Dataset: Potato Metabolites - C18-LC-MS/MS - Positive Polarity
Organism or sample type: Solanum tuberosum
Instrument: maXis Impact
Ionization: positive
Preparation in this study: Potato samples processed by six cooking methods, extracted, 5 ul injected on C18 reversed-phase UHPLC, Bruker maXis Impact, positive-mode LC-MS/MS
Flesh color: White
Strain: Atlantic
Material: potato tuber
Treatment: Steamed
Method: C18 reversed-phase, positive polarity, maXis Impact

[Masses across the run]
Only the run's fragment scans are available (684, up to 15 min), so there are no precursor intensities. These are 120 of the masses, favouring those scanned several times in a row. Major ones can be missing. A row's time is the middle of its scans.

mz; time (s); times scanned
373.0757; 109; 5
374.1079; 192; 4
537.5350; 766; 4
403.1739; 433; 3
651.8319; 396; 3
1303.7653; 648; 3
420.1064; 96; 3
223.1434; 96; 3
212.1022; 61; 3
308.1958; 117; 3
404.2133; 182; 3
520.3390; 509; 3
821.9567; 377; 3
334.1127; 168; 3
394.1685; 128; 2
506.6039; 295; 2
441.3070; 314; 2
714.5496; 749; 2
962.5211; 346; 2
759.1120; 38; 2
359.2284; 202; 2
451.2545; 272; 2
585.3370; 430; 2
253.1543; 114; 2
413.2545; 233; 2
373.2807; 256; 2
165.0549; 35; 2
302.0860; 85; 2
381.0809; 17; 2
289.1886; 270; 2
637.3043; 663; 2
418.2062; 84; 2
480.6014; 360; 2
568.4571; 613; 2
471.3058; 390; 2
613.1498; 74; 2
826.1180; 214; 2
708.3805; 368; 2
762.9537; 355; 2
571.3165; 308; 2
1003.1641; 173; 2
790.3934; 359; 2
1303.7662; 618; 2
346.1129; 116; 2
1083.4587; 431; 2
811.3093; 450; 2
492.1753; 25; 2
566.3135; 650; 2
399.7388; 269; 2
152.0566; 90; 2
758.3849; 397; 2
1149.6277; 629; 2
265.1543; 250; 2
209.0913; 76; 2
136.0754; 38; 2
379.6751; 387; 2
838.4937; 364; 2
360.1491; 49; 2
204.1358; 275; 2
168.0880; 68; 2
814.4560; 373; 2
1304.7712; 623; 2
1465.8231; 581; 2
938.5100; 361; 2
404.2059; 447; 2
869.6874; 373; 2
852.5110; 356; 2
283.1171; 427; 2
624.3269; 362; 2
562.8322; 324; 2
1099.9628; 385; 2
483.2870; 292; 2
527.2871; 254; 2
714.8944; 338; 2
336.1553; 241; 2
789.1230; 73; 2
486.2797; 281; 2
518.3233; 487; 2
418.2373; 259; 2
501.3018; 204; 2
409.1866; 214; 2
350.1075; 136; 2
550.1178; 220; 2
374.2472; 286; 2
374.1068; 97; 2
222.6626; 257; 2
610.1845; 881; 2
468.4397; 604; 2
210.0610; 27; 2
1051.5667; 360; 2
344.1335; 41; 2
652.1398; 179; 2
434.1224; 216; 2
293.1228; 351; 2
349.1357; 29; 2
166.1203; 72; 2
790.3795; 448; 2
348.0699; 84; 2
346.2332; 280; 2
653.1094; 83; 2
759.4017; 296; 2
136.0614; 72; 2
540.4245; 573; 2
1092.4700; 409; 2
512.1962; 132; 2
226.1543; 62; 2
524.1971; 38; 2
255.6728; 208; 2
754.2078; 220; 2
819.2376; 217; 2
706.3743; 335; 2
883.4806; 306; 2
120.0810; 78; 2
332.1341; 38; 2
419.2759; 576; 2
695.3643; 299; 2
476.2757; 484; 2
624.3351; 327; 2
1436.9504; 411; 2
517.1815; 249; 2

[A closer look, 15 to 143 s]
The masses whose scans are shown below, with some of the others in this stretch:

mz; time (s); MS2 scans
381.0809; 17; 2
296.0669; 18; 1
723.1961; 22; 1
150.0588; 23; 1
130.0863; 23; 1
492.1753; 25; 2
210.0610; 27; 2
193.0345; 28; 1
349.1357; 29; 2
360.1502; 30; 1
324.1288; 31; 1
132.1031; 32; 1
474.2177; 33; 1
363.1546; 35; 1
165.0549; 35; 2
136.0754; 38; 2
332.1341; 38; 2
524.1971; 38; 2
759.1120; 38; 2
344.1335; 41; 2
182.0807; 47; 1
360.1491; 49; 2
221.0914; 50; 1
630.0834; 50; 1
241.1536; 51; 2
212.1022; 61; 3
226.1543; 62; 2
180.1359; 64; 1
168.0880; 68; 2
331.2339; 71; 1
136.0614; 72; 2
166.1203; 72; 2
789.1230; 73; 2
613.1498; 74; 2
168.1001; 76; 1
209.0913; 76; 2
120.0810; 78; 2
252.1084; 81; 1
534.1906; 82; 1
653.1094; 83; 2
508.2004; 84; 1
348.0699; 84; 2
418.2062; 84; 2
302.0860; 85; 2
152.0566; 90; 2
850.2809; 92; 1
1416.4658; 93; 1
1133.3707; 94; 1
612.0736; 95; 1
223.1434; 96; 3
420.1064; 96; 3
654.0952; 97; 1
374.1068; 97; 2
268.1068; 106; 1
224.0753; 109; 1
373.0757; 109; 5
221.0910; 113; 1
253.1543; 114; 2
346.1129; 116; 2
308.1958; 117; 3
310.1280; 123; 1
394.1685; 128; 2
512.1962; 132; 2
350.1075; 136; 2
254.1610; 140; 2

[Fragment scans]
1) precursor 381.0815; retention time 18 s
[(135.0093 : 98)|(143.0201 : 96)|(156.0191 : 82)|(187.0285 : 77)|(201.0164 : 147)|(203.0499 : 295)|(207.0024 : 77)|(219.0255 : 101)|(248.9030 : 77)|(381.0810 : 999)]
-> Mass differences fit C6H12O6 to 201.0164.

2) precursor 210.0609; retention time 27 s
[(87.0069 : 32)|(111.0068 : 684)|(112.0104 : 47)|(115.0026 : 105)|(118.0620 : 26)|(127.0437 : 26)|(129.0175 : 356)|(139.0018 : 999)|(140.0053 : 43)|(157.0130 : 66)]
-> [M+NH4]+ of C6H8O7, probably Citric acid, O=C(O)CC(O)(CC(=O)O)C(=O)O. Confidence 0.78. Likely class: Carboxylic acids and derivatives.
Annotated peaks: 111.0068 C5H3O3+; 115.0026 C4H3O4+; 129.0175 C5H5O4+; 157.0130 C6H5O5+ (loss of 2 H2O + NH3)
Ranked candidates for C6H8O7 [M+NH4]+: Citric acid, O=C(O)CC(O)(CC(=O)O)C(=O)O: 0.78; none of these: 0.22

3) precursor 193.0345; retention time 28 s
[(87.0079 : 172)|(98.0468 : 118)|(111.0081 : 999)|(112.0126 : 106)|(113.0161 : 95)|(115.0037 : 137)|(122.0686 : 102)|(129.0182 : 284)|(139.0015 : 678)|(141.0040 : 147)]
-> Comes out with scan 2, and the two masses fit one molecule, C6H8O7, as [M+NH4]+ there and [M+H]+ here. [M+H]+ of C6H8O7, probably Citric acid, O=C(O)CC(O)(CC(=O)O)C(=O)O. Confidence 0.81. Likely class: Carboxylic acids and derivatives. This scan alone may not settle the call.
Annotated peaks: 87.0079 C3H3O3+; 111.0081 C5H3O3+; 129.0182 C5H5O4+ (loss of CH2O2 + H2O)
Ranked candidates for C6H8O7 [M+H]+: Citric acid, O=C(O)CC(O)(CC(=O)O)C(=O)O: 0.81; none of these: 0.19

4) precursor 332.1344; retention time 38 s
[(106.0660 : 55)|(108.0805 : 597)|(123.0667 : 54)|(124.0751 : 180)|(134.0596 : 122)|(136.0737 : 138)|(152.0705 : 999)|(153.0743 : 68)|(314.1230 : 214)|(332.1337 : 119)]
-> [M+H]+ of C14H21NO8; a weak lead is Pyridoxine + O-Hex, Cc1ncc(COC2OC(CO)C(O)C(O)C2O)c(CO)c1O or something close to it. Confidence 0.68. Likely class: Pyridines and derivatives.
Annotated peaks: 106.0660 C7H8N+; 108.0805 C7H10N+; 124.0751 C7H10NO+; 134.0596 C8H8NO+; 152.0705 C8H10NO2+; 314.1230 C14H20NO7+ (loss of H2O); 332.1337 precursor
Ranked candidates for C14H21NO8 [M+H]+: Pyridoxine + O-Hex, Cc1ncc(COC2OC(CO)C(O)C(O)C2O)c(CO)c1O: 0.24; Cc1ncc(COCC2OC(O)C(O)C(O)C2O)c(CO)c1O: 0.06; Cc1ncc(COC2(CO)OC(CO)C(O)C2O)c(CO)c1O: 0.04; none of these: 0.66

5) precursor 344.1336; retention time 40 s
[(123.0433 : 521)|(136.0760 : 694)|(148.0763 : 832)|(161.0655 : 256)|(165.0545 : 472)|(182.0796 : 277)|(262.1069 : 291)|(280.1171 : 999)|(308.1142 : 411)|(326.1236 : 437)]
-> Likely N-Fructosyl tyrosine, O=C(O)C(Cc1ccc(O)cc1)NCC1(O)OC(CO)C(O)C1O or a close isomer (C15H21NO8, [M+H]+). Confidence 0.78. Likely class: Carboxylic acids and derivatives.
Annotated peaks: 123.0433 C7H7O2+; 136.0760 C8H10NO+; 148.0763 C9H10NO+; 165.0545 C9H9O3+; 182.0796 C9H12NO3+; 262.1069 C14H16NO4+; 280.1171 C14H18NO5+ (loss of CH2O2 + H2O); 308.1142 C15H18NO6+ (loss of 2 H2O); 326.1236 C15H20NO7+ (loss of H2O)
Ranked candidates for C15H21NO8 [M+H]+: N-(1-deoxy-fructopyranos-1-yl)-tyrosine betaine, O=C(O)C(Cc1ccc(O)cc1)NCC1(O)OCC(O)C(O)C1O: 0.16; N-Fructosyl tyrosine, O=C(O)C(Cc1ccc(O)cc1)NCC1(O)OC(CO)C(O)C1O: 0.16; O=C(O)C(Cc1ccc(O)cc1)NCC(=O)C(O)C(O)C(O)CO: 0.04; none of these: 0.64

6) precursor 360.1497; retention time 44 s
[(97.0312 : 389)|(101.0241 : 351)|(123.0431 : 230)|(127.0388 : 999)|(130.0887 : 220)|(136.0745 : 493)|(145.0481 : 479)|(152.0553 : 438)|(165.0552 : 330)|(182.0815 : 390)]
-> Ion formula probably C12H26NO11+. Confidence 0.84.
Annotated peaks: 101.0241 C4H5O3+; 123.0431 C7H7O2+; 127.0388 C6H7O3+; 145.0481 C6H9O4+; 152.0553 C4H10NO5+; 165.0552 C9H9O3+; 182.0815 C9H12NO3+

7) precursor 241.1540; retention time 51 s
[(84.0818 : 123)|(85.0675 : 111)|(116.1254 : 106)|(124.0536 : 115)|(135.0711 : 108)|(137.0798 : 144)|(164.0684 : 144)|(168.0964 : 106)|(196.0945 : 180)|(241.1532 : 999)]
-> Ion formula probably C12H21N2O3+. This scan alone may not settle the call.

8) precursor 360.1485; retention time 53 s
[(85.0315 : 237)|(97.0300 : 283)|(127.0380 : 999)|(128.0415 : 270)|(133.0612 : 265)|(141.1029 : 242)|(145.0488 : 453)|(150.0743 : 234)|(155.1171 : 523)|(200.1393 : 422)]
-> Ion formula probably C12H26NO11+. This scan alone may not settle the call.

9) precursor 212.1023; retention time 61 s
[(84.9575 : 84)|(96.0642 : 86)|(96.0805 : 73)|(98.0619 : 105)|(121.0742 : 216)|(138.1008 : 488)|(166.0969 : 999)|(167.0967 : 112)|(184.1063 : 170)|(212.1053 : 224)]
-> Ion formula probably C9H14N3O3+. This scan alone may not settle the call. Confidence 0.81.
Annotated peaks: 96.0805 C6H10N+; 166.0969 C8H12N3O+ (loss of CH2O2); 184.1063 C8H14N3O2+ (loss of CO)

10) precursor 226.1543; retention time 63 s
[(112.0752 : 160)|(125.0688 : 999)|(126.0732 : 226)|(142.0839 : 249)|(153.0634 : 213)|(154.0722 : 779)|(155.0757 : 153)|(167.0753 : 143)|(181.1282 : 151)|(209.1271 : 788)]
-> Ion formula probably C11H20N3O2+. Some main peaks are unassigned, so the spectrum may be mixed.

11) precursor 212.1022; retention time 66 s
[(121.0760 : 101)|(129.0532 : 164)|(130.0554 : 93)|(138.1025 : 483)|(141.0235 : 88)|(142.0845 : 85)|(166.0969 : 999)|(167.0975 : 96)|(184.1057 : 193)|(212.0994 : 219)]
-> C9H14N3O3+; most likely C9H13N3O3 as [M+H]+. No structure assigned. Confidence 0.79. Likely class: Carboxylic acids and derivatives.
Annotated peaks: 121.0760 C7H9N2+ (loss of C2H5NO3); 138.1025 C7H12N3+ (loss of C2H2O3); 142.0845 C7H12NO2+ (loss of C2H2N2O); 166.0969 C8H12N3O+ (loss of CH2O2)

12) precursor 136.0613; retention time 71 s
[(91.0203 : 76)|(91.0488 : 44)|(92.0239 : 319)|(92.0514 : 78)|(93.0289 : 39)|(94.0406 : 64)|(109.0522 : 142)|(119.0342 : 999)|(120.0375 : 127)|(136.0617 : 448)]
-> Ion formula C5H6N5+; adduct and structure open. This scan alone may not settle the call. Confidence 0.97.
Annotated peaks: 92.0239 C4H2N3+ (loss of CH4N2); 94.0406 C4H4N3+ (loss of CH2N2); 119.0342 C5H3N4+ (loss of NH3); 136.0617 precursor

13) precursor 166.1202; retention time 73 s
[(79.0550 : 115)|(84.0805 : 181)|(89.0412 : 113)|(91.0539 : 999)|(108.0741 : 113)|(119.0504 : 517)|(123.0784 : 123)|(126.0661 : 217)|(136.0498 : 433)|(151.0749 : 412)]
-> Small ions: 84.0805 C5H10N+. Often a marker: 84.0805 (lysine or pipecolate immonium); isomers are possible.

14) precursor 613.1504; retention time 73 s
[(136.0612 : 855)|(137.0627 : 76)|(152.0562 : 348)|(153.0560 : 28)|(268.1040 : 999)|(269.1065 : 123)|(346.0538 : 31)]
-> C20H26N10O11P+; most likely C20H25N10O11P as [M+H]+. No structure assigned. Confidence 0.97. Likely class: Purine nucleotides.
Annotated peaks: 152.0562 C5H6N5O+

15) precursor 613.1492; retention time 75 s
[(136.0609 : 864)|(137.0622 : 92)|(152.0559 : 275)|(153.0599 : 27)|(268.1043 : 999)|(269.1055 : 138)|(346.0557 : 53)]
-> C20H26N10O11P+; most likely C20H25N10O11P as [M+H]+. No structure assigned. Confidence 0.96. Likely class: Purine nucleotides.

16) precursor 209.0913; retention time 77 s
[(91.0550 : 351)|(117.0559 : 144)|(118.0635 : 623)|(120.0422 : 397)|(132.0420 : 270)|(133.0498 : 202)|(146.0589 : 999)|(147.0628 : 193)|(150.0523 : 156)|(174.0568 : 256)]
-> Ion formula probably C10H13N2O3+. Another ion of the same compound would help confirm this.

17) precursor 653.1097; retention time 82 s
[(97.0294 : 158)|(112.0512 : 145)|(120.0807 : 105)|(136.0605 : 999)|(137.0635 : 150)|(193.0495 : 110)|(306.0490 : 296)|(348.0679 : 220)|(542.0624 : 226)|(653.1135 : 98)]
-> [M+H]+ of C19H26N8O14P2; a weak lead is Nc1ccn(C2OC(COP(=O)(O)OC3C(COP(=O)(O)O)OC(n4cnc5c(N)ncnc54)C3O)C(O)C2O)c(=O)n1 or something close to it. Confidence 0.52. Likely class: Pyrimidine nucleotides.

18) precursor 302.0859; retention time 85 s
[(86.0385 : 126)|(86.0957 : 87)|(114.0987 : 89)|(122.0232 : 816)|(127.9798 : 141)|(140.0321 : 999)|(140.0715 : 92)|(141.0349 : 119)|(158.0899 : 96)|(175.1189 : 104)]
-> Ion formula probably C12H16NO8+. Confidence 0.84.
Annotated peaks: 86.0957 C5H12N+; 122.0232 C6H4NO2+
Ranked candidates for C12H15NO8 [M+H]+: O=[N+]([O-])c1ccccc1OC1OC(CO)C(O)C(O)C1O: 0.08; p-Nitrophenyl-alpha-galactopyranoside, O=[N+]([O-])c1ccc(OC2OC(CO)C(O)C(O)C2O)cc1: 0.04; none of these: 0.88

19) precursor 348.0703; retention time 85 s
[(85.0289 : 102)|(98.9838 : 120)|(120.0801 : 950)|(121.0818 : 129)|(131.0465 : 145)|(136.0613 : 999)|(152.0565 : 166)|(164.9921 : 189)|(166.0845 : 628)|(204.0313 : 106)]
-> C10H15N5O7P+; most likely C10H14N5O7P as [M+H]+. No structure assigned. Confidence 0.92.
Annotated peaks: 85.0289 C4H5O2+; 98.9838 H4O4P+; 136.0613 C5H6N5+; 152.0565 C5H6N5O+
Ranked candidates for C10H14N5O7P [M+H]+: N=C1N=CN=C2C1N=CN2C1OC(CO)C(O)C1OP(=O)(O)O: 0.19; 3'-AMP, Nc1ncnc2c1ncn2C1OC(CO)C(OP(=O)(O)O)C1O: 0.16; Nc1ncnc2c1ncn2C1OC(CO)C2OP(O)(O)(O)OC21: 0.03; none of these: 0.62

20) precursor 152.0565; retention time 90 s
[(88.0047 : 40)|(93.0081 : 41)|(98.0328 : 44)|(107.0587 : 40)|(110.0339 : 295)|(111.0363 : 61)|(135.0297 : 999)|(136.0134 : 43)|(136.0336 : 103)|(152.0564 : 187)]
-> Ion formula C5H6N5O+; adduct and structure open. Confidence 0.98. Likely class: Imidazopyrimidines. This scan alone may not settle the call.
Annotated peaks: 93.0081 C4HN2O+ (loss of CH5N3); 110.0339 C4H4N3O+ (loss of CH2N2); 135.0297 C5H3N4O+ (loss of NH3); 152.0564 precursor

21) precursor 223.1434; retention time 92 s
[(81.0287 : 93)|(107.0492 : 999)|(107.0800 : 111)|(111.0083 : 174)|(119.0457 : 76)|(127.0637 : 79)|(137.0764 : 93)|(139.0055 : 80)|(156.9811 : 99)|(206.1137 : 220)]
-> Ion formula probably C12H19N2O2+. Confidence 0.80.
Annotated peaks: 107.0492 C7H7O+; 107.0800 C3H11N2O2+

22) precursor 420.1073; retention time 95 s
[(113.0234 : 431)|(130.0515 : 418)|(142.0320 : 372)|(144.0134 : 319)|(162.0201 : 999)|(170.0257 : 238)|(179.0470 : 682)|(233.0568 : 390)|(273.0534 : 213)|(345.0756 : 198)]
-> C15H22N3O9S+; most likely C15H21N3O9S as [M+H]+. No structure assigned. Confidence 0.88. Likely class: Carboxylic acids and derivatives.
Annotated peaks: 113.0234 C5H5O3+; 130.0515 C8H6N2+•; 142.0320 C6H8NOS+; 170.0257 C7H8NO2S+; 179.0470 C5H11N2O3S+; 233.0568 C8H13N2O4S+; 273.0534 C10H13N2O5S+; 345.0756 C13H17N2O7S+ (loss of C2H5NO2)

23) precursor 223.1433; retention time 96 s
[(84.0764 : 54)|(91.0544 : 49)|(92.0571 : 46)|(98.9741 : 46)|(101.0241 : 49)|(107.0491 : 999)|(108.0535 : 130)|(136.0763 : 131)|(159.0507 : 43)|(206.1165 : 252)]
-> Ion formula C12H19N2O2+; adduct and structure open. This scan alone may not settle the call. Confidence 0.97.
Annotated peaks: 91.0544 C7H7+; 107.0491 C7H7O+; 136.0763 C8H10NO+ (loss of C4H9NO); 206.1165 C12H16NO2+ (loss of NH3)

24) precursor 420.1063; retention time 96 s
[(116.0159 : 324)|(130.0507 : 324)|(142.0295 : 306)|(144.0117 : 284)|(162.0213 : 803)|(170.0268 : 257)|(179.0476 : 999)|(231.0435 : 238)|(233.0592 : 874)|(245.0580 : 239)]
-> C15H22N3O9S+; most likely C15H21N3O9S as [M+H]+. No structure assigned. Confidence 0.89. Likely class: Carboxylic acids and derivatives.
Annotated peaks: 116.0159 C4H6NOS+; 130.0507 C5H8NO3+; 144.0117 C5H6NO2S+; 162.0213 C5H8NO3S+; 170.0268 C7H8NO2S+; 245.0580 C9H13N2O4S+

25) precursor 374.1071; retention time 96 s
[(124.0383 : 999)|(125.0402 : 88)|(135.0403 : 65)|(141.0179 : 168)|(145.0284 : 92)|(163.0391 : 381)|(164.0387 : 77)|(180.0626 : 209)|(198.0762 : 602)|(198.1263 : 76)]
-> Ion formula probably C15H20NO10+. Confidence 0.57.
Annotated peaks: 124.0383 C6H6NO2+; 141.0179 C6H5O4+; 145.0284 C9H5O2+; 163.0391 C9H7O3+; 198.0762 C9H12NO4+

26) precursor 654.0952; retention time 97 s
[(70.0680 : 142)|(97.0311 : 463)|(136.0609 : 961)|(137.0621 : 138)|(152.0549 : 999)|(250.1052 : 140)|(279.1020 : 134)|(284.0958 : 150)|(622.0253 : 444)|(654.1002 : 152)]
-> Ion formula probably C19H26N7O15P2+. Confidence 0.63.
Annotated peaks: 152.0549 C4H10NO5+; 654.1002 precursor
Ranked candidates for C19H25N7O15P2 [M+H]+: Nc1ncnc2c1ncn2C1OC(CO)C(OP(=O)(O)OCC2OC(n3ccc(=O)[nH]c3=O)C(O)C2OP(=O)(O)O)C1O: 0.21; Nc1ncnc2c1ncn2C1OC(COP(=O)(OCC2OC(n3ccc(=O)[nH]c3=O)C(O)C2O)OP(=O)(O)O)C(O)C1O: 0.08; Nc1ncnc2c1ncn2C1OC(COP(=O)(O)OP(=O)(O)OCC2OC(n3ccc(=O)[nH]c3=O)C(O)C2O)C(O)C1O: 0.05; Nc1ncnc2c1ncn2C1OC(CO)C(OP(=O)(O)OCC2OC(n3ccc(=O)[nH]c3=O)C(O)C2O)C1OP(=O)(O)O: 0.04; Nc1ncnc2c1ncn2C1OC(CO)C(O)C1OP(=O)(OCC1OC(n2ccc(=O)[nH]c2=O)C(O)C1O)OP(=O)(O)O: 0.03; none of these: 0.59

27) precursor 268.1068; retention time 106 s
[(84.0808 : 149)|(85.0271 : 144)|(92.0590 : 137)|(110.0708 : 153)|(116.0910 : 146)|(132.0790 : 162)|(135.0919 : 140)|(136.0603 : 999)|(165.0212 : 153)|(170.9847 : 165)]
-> Small ions: 84.0808 C5H10N+.

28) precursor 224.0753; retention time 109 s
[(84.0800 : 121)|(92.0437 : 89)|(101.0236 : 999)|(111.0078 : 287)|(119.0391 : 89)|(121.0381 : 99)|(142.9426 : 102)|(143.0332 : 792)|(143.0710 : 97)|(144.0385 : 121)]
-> Ion formula probably C7H14NO7+. Confidence 0.73.
Annotated peaks: 84.0800 C5H10N+; 101.0236 C4H5O3+; 111.0078 C5H3O3+; 143.0332 C6H7O4+
Ranked candidates for C7H10O7 [M+NH4]+: 3-Hydroxy-3-(methoxycarbonyl)pentanedioic acid, COC(=O)C(O)(CC(=O)O)CC(=O)O: 0.10; none of these: 0.90

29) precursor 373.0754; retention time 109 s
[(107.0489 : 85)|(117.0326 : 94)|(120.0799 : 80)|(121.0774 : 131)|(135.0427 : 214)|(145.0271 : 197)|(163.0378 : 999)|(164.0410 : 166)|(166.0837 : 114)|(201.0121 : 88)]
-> Ion formula probably C15H17O11+. This scan alone may not settle the call. Confidence 0.67.
Annotated peaks: 107.0489 C7H7O+; 117.0326 C8H5O+; 135.0427 C8H7O2+; 145.0271 C9H5O2+; 163.0378 C9H7O3+
Ranked candidates for C15H16O11 [M+H]+: 2-O-caffeoylglucaric acid, O=C(C=Cc1ccc(O)c(O)c1)OC(C(=O)O)C(O)C(O)C(O)C(=O)O: 0.14; 2-caffeoylaltraric acid, O=C(O)C(O)C(O)C(O)C(O)(C(=O)O)C(=O)C=Cc1ccc(O)c(O)c1: 0.09; none of these: 0.77

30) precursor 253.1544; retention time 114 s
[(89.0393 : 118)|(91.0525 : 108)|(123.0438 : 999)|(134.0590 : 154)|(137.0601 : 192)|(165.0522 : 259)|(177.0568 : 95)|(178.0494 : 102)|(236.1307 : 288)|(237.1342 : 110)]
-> C13H21N2O3+; most likely C13H20N2O3 as [M+H]+. No structure assigned. Confidence 0.78.
Annotated peaks: 89.0393 C7H5+; 123.0438 C7H7O2+; 134.0590 C8H8NO+; 137.0601 C8H9O2+
Ranked candidates for C13H20N2O3 [M+H]+: N-(4-aminobutyl)-3-(3,4-dihydroxyphenyl)propanimidic acid, NCCCCNC(=O)CCc1ccc(O)c(O)c1: 0.14; none of these: 0.86

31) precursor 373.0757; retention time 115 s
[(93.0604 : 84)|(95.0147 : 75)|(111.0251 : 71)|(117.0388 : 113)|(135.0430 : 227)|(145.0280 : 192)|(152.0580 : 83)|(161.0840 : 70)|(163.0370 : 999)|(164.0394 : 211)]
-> Ion formula probably C15H17O11+. This scan alone may not settle the call. Some main peaks are unassigned, so the spectrum may be mixed.

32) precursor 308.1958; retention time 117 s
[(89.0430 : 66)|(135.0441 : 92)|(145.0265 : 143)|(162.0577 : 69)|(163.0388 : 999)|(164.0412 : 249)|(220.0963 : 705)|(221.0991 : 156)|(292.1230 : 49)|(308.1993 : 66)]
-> C16H26N3O3+; most likely C16H25N3O3 as [M+H]+. No structure assigned. This scan alone may not settle the call. Confidence 0.91.
Annotated peaks: 135.0441 C8H7O2+; 163.0388 C9H7O3+; 220.0963 C12H14NO3+ (loss of C4H12N2); 308.1993 precursor
Ranked candidates for C16H25N3O3 [M+H]+: N-caffeoylspermidine, NCCCCNCCCNC(=O)C=Cc1ccc(O)c(O)c1: 0.37; NCCCNCCCCNC(=O)C=Cc1ccc(O)c(O)c1 (in silico): 0.03; none of these: 0.60

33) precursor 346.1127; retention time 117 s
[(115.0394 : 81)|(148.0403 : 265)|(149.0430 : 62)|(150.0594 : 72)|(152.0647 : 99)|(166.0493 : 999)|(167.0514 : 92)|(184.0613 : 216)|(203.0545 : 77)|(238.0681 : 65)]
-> Ion formula probably C14H20NO9+. This scan alone may not settle the call. Confidence 0.81.
Annotated peaks: 115.0394 C5H7O3+; 166.0493 C8H8NO3+; 184.0613 C8H10NO4+; 203.0545 C8H11O6+

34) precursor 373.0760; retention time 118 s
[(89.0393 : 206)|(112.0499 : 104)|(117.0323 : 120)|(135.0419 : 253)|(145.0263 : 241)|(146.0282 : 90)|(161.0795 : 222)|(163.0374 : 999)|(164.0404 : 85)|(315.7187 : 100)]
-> C15H17O11+; most likely C15H16O11 as [M+H]+. No structure assigned. Confidence 0.71.
Annotated peaks: 89.0393 C7H5+; 117.0323 C8H5O+; 161.0795 C7H13O4+; 163.0374 C9H7O3+
Ranked candidates for C15H16O11 [M+H]+: 2-O-caffeoylglucaric acid, O=C(C=Cc1ccc(O)c(O)c1)OC(C(=O)O)C(O)C(O)C(O)C(=O)O: 0.22; 2-caffeoylaltraric acid, O=C(O)C(O)C(O)C(O)C(O)(C(=O)O)C(=O)C=Cc1ccc(O)c(O)c1: 0.14; O=C(C=Cc1ccc(O)c(O)c1)OC(=O)C(O)C(O)C(O)C(O)C(=O)O: 0.03; none of these: 0.61

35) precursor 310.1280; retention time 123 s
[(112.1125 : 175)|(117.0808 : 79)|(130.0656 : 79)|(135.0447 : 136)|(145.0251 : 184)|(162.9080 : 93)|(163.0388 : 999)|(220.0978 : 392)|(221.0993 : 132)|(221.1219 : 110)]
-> C15H20NO6+; most likely C15H19NO6 as [M+H]+. No structure assigned. Confidence 0.78.
Annotated peaks: 112.1125 C7H14N+; 130.0656 C9H8N+; 135.0447 C8H7O2+; 163.0388 C9H7O3+; 220.0978 C12H14NO3+ (loss of C3H6O3)

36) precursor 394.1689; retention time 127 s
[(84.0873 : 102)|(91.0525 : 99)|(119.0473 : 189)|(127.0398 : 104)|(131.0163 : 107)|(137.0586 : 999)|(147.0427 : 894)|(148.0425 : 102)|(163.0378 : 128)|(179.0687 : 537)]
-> C16H28NO10+; most likely C16H24O10 as [M+NH4]+. No structure assigned. This scan alone may not settle the call. Confidence 0.72.
Annotated peaks: 127.0398 C6H7O3+; 137.0586 C8H9O2+; 147.0427 C9H7O2+; 163.0378 C9H7O3+; 179.0687 C10H11O3+
Ranked candidates for C16H24O10 [M+NH4]+: 6-O-methylcatalpol, COC1C2C=COC(OC3OC(CO)C(O)C(O)C3O)C2C2(CO)OC12: 0.10; COC(=O)C1=COC(OC2OC(CO)C(O)C(O)C2O)C2C(O)CCC12: 0.08; Guaiacylglycerol 2-glucoside, COc1cc(C(O)C(CO)OC2OC(CO)C(O)C(O)C2O)ccc1O: 0.05; Guaiacylglycerol 1-glucoside, COc1cc(C(OC2OC(CO)C(O)C(O)C2O)C(O)CO)ccc1O: 0.04; none of these: 0.73

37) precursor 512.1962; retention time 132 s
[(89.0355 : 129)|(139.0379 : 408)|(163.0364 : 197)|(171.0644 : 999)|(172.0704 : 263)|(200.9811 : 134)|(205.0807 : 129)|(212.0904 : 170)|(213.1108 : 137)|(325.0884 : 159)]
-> Ion formula probably C20H34NO14+. This scan alone may not settle the call. Confidence 0.89.
Annotated peaks: 139.0379 C7H7O3+; 171.0644 C8H11O4+; 212.0904 C10H14NO4+; 213.1108 C11H17O4+

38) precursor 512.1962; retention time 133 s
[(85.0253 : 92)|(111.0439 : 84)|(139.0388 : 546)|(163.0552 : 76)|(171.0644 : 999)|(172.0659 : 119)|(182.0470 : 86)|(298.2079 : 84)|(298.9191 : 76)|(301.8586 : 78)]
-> C20H34NO14+; most likely C20H30O14 as [M+NH4]+. No structure assigned. Confidence 0.72.
Annotated peaks: 111.0439 C6H7O2+; 139.0388 C7H7O3+; 171.0644 C8H11O4+
Ranked candidates for C20H30O14 [M+NH4]+: COc1cc(OC2OC(CO)C(O)C(O)C2O)cc(OC)c1OC1OC(CO)C(O)C(O)C1O: 0.10; none of these: 0.90

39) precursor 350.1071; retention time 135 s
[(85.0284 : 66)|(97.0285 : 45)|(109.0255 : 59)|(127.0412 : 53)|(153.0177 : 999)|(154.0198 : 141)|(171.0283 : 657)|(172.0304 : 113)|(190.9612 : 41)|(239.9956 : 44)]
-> Ion formula probably C13H20NO10+. Confidence 0.77.
Annotated peaks: 85.0284 C4H5O2+; 97.0285 C5H5O2+; 153.0177 C7H5O4+; 171.0283 C7H7O5+
Ranked candidates for C13H16O10 [M+NH4]+: 6-O-galloyl-glucose, O=C(OCC1OC(O)C(O)C(O)C1O)c1cc(O)c(O)c(O)c1: 0.11; none of these: 0.89

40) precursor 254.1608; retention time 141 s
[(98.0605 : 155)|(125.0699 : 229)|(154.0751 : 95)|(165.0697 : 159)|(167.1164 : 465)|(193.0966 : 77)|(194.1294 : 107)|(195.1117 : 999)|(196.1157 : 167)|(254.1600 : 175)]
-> [M+H]+ of C11H19N5O2; a weak lead is Verpacamide A, NC(N)=NCCCC1NC(=O)C2CCCN2C1=O or something close to it. Confidence 0.63. Likely class: Carboxylic acids and derivatives.
Annotated peaks: 98.0605 C5H8NO+; 125.0699 C6H9N2O+; 167.1164 C9H15N2O+ (loss of C2H5N3O); 193.0966 C10H13N2O2+ (loss of CH7N3); 194.1294 C10H16N3O+ (loss of CH4N2O); 195.1117 C10H15N2O2+ (loss of CH5N3); 254.1600 precursor

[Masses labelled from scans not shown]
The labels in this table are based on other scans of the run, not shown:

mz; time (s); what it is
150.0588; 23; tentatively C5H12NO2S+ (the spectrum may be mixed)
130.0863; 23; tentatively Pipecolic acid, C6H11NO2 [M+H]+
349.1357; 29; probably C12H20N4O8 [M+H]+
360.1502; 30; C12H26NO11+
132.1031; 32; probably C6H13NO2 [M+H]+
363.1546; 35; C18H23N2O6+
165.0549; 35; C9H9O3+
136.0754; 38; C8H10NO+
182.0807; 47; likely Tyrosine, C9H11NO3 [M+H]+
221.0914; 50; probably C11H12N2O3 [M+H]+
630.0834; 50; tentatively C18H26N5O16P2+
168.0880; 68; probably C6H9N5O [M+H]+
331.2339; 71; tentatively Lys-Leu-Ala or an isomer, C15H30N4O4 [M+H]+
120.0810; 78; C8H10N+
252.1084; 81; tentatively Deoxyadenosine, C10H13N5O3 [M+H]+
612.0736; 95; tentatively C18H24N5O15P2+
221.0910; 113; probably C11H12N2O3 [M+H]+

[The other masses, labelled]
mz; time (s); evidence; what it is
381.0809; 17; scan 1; not assigned
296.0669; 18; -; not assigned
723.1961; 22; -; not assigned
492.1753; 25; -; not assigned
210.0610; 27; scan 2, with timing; probably [M+NH4]+ of the molecule that gives 193.0345 (likely Citric acid)
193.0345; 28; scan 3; likely Citric acid, C6H8O7 [M+H]+
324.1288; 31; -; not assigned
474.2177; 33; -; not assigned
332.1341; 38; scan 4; tentatively Pyridoxine + O-Hex or an isomer, C14H21NO8 [M+H]+
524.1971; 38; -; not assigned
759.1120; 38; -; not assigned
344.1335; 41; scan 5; likely N-Fructosyl tyrosine or an isomer, C15H21NO8 [M+H]+
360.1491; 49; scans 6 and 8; tentatively C12H26NO11+
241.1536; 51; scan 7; tentatively C12H21N2O3+
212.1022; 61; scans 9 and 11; probably C9H13N3O3 [M+H]+
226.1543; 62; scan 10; tentatively C11H20N3O2+ (the spectrum may be mixed)
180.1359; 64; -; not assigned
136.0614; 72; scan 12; probably C5H6N5+
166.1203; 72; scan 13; not assigned
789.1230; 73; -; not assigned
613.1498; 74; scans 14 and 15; probably C20H25N10O11P [M+H]+
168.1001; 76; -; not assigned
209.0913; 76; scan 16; tentatively C10H13N2O3+
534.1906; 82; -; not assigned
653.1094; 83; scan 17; tentatively Nc1ccn(C2OC(COP(=O)(O)OC3C(COP(=O)(O)O)OC(n4cnc5c(N)ncnc54)C3O)C(O)C2O)c(=O)n1 or an isomer, C19H26N8O14P2 [M+H]+
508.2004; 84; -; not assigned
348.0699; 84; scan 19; probably C10H14N5O7P [M+H]+
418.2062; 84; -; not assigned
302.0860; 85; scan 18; tentatively C12H16NO8+
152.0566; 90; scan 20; probably C5H6N5O+
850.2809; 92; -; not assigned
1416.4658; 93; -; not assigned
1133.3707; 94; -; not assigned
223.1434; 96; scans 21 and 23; tentatively C12H19N2O2+
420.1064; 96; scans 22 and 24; probably C15H21N3O9S [M+H]+
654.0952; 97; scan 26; tentatively C19H26N7O15P2+
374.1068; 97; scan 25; tentatively C15H20NO10+
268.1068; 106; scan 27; not assigned
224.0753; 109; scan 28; tentatively C7H14NO7+
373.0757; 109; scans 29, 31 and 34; probably C15H16O11 [M+H]+
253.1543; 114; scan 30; probably C13H20N2O3 [M+H]+
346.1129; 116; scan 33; tentatively C14H20NO9+
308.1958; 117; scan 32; probably C16H25N3O3 [M+H]+
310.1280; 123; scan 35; probably C15H19NO6 [M+H]+
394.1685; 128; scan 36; probably C16H24O10 [M+NH4]+
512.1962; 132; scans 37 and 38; probably C20H30O14 [M+NH4]+
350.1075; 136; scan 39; tentatively C13H20NO10+
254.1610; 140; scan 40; tentatively Verpacamide A or an isomer, C11H19N5O2 [M+H]+

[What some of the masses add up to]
- At 28 s, 2 masses probably come from one molecule, likely Citric acid (C6H8O7): 193.0345 [M+H]+ and 210.0610 [M+NH4]+.